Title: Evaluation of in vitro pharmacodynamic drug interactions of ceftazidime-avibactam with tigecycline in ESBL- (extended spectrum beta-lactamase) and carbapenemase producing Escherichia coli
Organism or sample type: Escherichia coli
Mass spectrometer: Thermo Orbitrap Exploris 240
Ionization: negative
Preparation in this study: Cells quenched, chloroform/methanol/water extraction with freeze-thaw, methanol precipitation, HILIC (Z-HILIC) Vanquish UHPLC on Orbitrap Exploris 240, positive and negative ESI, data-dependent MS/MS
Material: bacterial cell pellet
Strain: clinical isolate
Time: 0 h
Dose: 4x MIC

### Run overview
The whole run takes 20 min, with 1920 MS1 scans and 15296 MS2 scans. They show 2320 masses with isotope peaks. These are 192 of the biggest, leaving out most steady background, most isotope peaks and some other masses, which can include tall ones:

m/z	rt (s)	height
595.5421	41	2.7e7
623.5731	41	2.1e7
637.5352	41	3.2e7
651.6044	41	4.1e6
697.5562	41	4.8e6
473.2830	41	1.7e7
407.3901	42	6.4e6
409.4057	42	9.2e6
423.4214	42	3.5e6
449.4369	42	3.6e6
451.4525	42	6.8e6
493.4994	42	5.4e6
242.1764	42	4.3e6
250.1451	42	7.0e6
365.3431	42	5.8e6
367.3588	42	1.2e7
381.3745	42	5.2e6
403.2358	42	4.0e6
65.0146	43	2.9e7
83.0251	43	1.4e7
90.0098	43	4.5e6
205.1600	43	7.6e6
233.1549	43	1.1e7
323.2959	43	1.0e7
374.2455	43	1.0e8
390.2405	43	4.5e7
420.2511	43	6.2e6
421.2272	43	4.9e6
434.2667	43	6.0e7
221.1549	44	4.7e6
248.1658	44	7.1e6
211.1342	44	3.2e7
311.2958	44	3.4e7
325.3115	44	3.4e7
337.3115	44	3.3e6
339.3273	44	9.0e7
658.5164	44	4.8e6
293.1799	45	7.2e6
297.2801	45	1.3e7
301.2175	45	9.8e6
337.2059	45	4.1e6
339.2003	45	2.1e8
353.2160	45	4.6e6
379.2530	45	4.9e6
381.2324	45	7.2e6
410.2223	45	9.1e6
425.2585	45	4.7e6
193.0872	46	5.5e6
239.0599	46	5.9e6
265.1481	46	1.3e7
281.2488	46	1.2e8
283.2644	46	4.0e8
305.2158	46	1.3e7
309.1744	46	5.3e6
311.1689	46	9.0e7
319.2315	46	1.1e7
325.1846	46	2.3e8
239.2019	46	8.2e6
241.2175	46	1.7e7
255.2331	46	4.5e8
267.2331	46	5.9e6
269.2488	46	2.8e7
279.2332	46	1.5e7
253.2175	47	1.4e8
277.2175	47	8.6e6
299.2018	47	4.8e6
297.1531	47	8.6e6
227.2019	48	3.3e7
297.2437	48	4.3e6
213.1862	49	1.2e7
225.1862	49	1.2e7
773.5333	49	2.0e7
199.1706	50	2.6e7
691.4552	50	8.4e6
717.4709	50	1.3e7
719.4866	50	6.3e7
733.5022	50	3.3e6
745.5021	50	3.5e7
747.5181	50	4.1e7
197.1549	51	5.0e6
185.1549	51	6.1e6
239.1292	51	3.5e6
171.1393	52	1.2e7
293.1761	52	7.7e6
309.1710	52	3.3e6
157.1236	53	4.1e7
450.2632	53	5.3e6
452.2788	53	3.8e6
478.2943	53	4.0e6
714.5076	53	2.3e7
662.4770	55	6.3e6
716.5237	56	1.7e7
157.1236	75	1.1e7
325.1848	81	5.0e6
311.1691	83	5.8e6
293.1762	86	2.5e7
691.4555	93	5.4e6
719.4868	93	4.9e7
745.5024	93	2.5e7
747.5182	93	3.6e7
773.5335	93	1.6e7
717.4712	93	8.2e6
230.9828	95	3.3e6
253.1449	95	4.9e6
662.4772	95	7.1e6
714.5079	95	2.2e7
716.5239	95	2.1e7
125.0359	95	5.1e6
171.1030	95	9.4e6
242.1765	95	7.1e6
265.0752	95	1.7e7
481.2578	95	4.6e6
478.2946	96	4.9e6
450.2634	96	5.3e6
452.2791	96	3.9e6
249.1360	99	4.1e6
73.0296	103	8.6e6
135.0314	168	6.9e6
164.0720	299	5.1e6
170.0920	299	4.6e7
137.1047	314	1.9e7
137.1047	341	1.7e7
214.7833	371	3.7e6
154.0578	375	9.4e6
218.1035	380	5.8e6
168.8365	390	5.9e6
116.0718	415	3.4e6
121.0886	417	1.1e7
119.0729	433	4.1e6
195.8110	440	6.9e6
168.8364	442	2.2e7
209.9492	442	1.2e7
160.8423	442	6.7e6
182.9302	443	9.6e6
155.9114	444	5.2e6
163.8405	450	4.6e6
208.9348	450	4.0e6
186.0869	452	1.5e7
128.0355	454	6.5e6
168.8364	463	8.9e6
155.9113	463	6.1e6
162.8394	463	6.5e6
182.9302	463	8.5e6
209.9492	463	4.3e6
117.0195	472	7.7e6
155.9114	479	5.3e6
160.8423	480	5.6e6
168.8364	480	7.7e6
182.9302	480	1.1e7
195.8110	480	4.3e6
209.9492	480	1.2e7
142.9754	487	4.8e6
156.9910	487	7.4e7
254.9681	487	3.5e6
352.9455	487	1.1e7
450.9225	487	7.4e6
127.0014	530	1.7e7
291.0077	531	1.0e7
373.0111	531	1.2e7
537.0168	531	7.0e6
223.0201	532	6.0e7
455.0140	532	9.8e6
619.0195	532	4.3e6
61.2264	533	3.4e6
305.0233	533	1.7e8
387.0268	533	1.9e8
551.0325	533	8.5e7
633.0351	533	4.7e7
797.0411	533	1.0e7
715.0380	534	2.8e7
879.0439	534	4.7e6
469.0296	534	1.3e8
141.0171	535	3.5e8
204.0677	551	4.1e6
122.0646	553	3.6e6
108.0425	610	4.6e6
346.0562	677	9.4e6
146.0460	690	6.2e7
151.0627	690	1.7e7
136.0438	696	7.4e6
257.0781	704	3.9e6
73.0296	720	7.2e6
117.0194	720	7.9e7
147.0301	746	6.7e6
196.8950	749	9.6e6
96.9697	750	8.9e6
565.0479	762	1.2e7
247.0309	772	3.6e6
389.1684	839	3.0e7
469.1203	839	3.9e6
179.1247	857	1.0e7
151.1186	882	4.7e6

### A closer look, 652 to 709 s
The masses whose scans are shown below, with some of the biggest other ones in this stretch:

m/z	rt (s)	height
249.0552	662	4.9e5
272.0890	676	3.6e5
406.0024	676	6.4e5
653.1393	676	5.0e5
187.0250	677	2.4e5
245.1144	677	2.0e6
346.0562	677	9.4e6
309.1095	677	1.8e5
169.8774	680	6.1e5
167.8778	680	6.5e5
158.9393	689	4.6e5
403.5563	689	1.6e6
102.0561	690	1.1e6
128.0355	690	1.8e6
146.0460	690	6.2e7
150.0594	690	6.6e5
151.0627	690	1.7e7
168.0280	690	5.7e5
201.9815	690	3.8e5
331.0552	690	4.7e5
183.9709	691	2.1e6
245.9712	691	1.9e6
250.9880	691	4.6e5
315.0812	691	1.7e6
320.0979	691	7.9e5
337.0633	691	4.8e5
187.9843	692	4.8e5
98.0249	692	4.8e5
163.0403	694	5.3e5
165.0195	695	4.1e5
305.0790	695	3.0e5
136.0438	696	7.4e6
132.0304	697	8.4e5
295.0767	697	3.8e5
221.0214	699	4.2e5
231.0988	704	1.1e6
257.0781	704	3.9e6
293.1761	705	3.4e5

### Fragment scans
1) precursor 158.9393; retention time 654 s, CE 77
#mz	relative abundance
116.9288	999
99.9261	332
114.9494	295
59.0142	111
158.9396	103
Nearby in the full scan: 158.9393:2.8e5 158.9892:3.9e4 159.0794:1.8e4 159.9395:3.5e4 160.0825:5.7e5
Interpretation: Reads as inorganic or metal-containing ion. Estimated probability 0.80.

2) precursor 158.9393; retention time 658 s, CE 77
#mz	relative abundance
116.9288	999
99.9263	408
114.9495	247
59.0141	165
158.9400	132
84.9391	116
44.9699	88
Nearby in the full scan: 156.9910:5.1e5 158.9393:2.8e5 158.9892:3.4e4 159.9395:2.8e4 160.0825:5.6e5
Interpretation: Reads as inorganic or metal-containing ion. Estimated probability 0.80.

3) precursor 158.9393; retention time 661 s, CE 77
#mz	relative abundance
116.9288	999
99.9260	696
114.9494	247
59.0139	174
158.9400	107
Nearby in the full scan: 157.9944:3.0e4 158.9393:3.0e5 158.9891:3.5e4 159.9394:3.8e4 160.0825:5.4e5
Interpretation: Reads as inorganic or metal-containing ion. Estimated probability 0.80.

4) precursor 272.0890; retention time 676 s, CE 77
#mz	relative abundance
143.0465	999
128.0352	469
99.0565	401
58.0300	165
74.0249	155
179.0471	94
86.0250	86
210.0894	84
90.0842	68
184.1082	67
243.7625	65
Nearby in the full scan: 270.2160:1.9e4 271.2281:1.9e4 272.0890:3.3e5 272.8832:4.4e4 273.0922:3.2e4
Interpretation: The ion is C10H14N3O6-. Estimated probability 1.00. Likely class: Carboxylic acids and derivatives.
Peak formulas, by exact mass: 58.0300 C2H4NO- | 74.0249 C2H4NO2- | 86.0250 C3H4NO2- | 99.0565 C4H7N2O- | 128.0352 C5H6NO3- | 143.0465 C5H7N2O3- | 179.0471 C8H7N2O3- (loss of C2H7NO3) | 210.0894 C9H12N3O3- (loss of CH2O3)

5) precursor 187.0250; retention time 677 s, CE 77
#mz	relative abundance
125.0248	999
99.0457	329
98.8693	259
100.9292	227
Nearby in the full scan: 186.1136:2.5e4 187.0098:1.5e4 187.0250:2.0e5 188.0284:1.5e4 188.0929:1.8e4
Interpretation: The ion is C7H7O6-. Estimated probability 1.00.
Peak formulas, by exact mass: 99.0457 C5H7O2- (loss of C2O4) | 125.0248 C6H5O3- (loss of CH2O3)

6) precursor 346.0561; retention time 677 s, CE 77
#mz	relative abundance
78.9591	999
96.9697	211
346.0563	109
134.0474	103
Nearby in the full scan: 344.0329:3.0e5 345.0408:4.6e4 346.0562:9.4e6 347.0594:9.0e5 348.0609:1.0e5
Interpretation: adenosine 5'-monophosphate, C10H14N5O7P, [M-H]-, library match (level 2). SMILES Nc1ncnc2c1ncn2C1OC(COP(=O)(O)O)C(O)C1O The isomer 3'-AMP (Nc1ncnc2c1ncn2C1OC(CO)C(OP(=O)(O)O)C1O) fits about as well. (Nucleosides, nucleotides, and analogues / Purine nucleotides).
Peak formulas, by exact mass: 78.9591 O3P- | 96.9697 H2O4P- | 134.0474 C5H4N5- | 346.0563 C10H13N5O7P- precursor

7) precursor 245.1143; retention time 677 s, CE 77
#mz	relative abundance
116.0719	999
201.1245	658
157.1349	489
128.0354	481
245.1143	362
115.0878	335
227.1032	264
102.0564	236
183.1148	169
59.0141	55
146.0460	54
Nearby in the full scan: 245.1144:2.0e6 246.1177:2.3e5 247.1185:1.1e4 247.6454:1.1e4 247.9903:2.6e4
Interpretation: [M-H]- of Val-Glu (C10H18N2O5); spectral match. CC(C)C(N)C(=O)NC(CCC(=O)O)C(=O)O. Belongs to Organic acids and derivatives > Carboxylic acids and derivatives.
Peak formulas, by exact mass: 59.0141 C2H3O2- acetate or sugar cross-ring ion | 102.0564 C4H8NO2- | 115.0878 C5H11N2O- from *NC(=O)C(N)C(C)C | 116.0719 C5H10NO2- | 128.0354 C5H6NO3- | 146.0460 C5H8NO4- from *NC(CCC(=O)O)C(=O)O | 157.1349 C8H17N2O- (loss of C2O4) | 183.1148 C9H15N2O2- (loss of CH2O3) | 201.1245 C9H17N2O3- (loss of CO2) | 227.1032 C10H15N2O4- (loss of H2O) | 245.1143 C10H17N2O5- precursor

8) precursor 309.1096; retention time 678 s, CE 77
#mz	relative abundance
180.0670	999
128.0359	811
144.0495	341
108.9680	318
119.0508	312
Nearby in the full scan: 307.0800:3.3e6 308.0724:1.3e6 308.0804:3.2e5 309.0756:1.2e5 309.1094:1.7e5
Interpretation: The ion is C14H17N2O6-. Estimated probability 0.99. Likely class: Carboxylic acids and derivatives.
Peak formulas, by exact mass: 119.0508 C8H7O- | 128.0359 C5H6NO3- | 180.0670 C9H10NO3-

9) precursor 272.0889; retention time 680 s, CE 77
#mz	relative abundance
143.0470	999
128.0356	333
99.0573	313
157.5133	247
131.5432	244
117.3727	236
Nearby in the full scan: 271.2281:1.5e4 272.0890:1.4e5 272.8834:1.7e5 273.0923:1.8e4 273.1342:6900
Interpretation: The ion is C10H14N3O6-. Estimated probability 0.99. Likely class: Carboxylic acids and derivatives.
Peak formulas, by exact mass: 99.0573 C4H7N2O- | 128.0356 C5H6NO3- | 143.0470 C5H7N2O3-

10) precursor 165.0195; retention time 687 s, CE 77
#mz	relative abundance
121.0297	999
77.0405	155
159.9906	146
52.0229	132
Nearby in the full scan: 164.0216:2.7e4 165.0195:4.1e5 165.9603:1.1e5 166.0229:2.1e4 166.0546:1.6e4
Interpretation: C8H5O4-; most likely C8H6O4 as [M-H]-. No structure assigned. Estimated probability 0.98.
Ranked candidates for C8H6O4 [M-H]-: 0.40 Terephthalic acid, O=C(O)c1ccc(C(=O)O)cc1 | 0.60 not listed
Peak formulas, by exact mass: 77.0405 C6H5- (loss of C2O4) | 121.0297 C7H5O2- (loss of CO2)

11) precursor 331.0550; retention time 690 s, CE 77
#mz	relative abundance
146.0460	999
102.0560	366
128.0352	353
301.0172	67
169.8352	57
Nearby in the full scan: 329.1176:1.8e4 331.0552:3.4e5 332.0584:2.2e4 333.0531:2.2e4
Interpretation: Candidate ion formulas, none certain: C8H16N2O10P-, score 0.58. The first would be C8H17N2O10P as [M-H]-. Assuming C8H16N2O10P-: assigned product ions: 146.0460 C5H8NO4-, 128.0352 C5H6NO3-, 102.0560 C4H8NO2-.

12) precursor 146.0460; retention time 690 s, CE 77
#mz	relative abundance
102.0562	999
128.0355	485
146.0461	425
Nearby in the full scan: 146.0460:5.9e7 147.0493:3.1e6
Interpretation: Best structure, with high confidence: glutamic acid, NC(CCC(=O)O)C(=O)O (C5H9NO4, [M-H]-). Estimated probability 0.96. Likely class: Carboxylic acids and derivatives.
Ranked candidates for C5H9NO4 [M-H]-: 0.96 glutamic acid, NC(CCC(=O)O)C(=O)O | 0.04 not listed
Peak formulas, by exact mass: 102.0562 C4H8NO2- (loss of CO2) | 128.0355 C5H6NO3- (loss of H2O) | 146.0461 C5H8NO4- precursor

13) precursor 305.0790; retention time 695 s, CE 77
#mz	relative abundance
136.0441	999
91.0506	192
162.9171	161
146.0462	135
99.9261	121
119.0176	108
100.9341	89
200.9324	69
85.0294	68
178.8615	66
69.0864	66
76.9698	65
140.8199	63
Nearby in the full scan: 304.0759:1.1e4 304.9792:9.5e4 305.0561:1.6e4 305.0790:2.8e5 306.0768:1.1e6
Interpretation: Not annotated.

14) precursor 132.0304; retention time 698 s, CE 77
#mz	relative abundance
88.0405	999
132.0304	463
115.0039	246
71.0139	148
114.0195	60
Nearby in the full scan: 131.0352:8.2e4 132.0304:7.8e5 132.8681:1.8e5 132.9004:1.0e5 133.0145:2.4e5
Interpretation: Best structure, with high confidence: Aspartic acid, NC(CC(=O)O)C(=O)O (C4H7NO4, [M-H]-). Estimated probability 0.97. Likely class: Carboxylic acids and derivatives.
Ranked candidates for C4H7NO4 [M-H]-: 0.97 Aspartic acid, NC(CC(=O)O)C(=O)O | 0.03 not listed
Peak formulas, by exact mass: 71.0139 C3H3O2- (loss of CH3NO2) | 88.0405 C3H6NO2- (loss of CO2) | 114.0195 C4H4NO3- (loss of H2O) | 115.0039 C4H3O4- (loss of NH3) | 132.0304 C4H6NO4- precursor

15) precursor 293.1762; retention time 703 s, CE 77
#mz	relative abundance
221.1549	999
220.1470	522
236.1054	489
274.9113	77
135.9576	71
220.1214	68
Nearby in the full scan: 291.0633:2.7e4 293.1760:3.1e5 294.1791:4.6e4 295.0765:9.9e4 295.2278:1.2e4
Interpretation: Level 4: C17H25O4-.
Peak formulas, by exact mass: 220.1470 C14H20O2-• | 221.1549 C14H21O2- (loss of C3H4O2) | 236.1054 C13H16O4-•

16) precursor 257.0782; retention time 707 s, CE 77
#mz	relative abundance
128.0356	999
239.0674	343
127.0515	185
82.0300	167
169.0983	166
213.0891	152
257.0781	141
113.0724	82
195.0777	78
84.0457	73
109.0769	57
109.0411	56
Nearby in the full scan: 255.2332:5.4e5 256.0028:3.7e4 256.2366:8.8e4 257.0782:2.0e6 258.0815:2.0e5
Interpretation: The ion is C10H13N2O6-. Estimated probability 1.00. Likely class: Carboxylic acids and derivatives.
Peak formulas, by exact mass: 82.0300 C4H4NO- | 84.0457 C4H6NO- | 109.0411 C5H5N2O- | 109.0769 C6H9N2- | 113.0724 C5H9N2O- | 127.0515 C5H7N2O2- | 128.0356 C5H6NO3- | 169.0983 C8H13N2O2- (loss of C2O4) | 195.0777 C9H11N2O3- (loss of CH2O3) | 213.0891 C9H13N2O4- (loss of CO2) | 239.0674 C10H11N2O5- (loss of H2O) | 257.0781 C10H13N2O6- precursor

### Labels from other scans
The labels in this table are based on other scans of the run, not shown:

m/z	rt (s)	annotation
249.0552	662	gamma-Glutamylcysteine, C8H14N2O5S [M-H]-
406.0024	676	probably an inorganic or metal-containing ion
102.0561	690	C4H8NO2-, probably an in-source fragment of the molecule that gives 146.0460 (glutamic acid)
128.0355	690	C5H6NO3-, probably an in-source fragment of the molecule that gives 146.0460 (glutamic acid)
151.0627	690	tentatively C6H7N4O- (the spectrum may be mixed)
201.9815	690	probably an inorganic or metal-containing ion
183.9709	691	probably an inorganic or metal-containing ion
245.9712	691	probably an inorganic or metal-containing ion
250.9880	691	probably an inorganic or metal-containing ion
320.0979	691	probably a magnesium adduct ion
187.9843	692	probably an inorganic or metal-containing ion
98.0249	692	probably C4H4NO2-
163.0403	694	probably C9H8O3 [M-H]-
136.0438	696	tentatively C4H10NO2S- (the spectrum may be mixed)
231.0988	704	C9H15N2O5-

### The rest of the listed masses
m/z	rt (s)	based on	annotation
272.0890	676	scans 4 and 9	C10H14N3O6-
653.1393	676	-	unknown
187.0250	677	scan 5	C7H7O6-
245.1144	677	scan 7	putatively Val-Glu, C10H18N2O5 [M-H]-
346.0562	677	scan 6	putatively adenosine 5'-monophosphate or an isomer, C10H14N5O7P [M-H]-
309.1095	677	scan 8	C14H17N2O6-
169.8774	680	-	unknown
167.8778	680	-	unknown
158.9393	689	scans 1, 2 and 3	probably an inorganic or metal-containing ion
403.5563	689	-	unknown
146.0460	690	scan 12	glutamic acid, C5H9NO4 [M-H]-
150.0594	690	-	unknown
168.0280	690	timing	probably [M+Na-2H]- of the molecule that gives 146.0460 (glutamic acid)
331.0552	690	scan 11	unknown
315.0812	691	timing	probably [2M+Na-2H]- of the molecule that gives 146.0460 (glutamic acid)
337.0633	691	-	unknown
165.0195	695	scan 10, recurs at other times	probably C8H6O4 [M-H]- (perhaps background, or a peak's tail)
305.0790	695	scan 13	unknown
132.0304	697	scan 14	Aspartic acid, C4H7NO4 [M-H]-
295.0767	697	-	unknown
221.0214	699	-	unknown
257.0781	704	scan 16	C10H13N2O6-
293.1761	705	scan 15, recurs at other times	C17H25O4- (perhaps background, or a peak's tail)

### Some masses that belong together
- At 690 s, 5 masses probably come from one molecule, glutamic acid (C5H9NO4): 146.0460 [M-H]-, 168.0280 [M+Na-2H]-, 315.0812 [2M+Na-2H]-, 102.0561 fragment and 128.0355 fragment.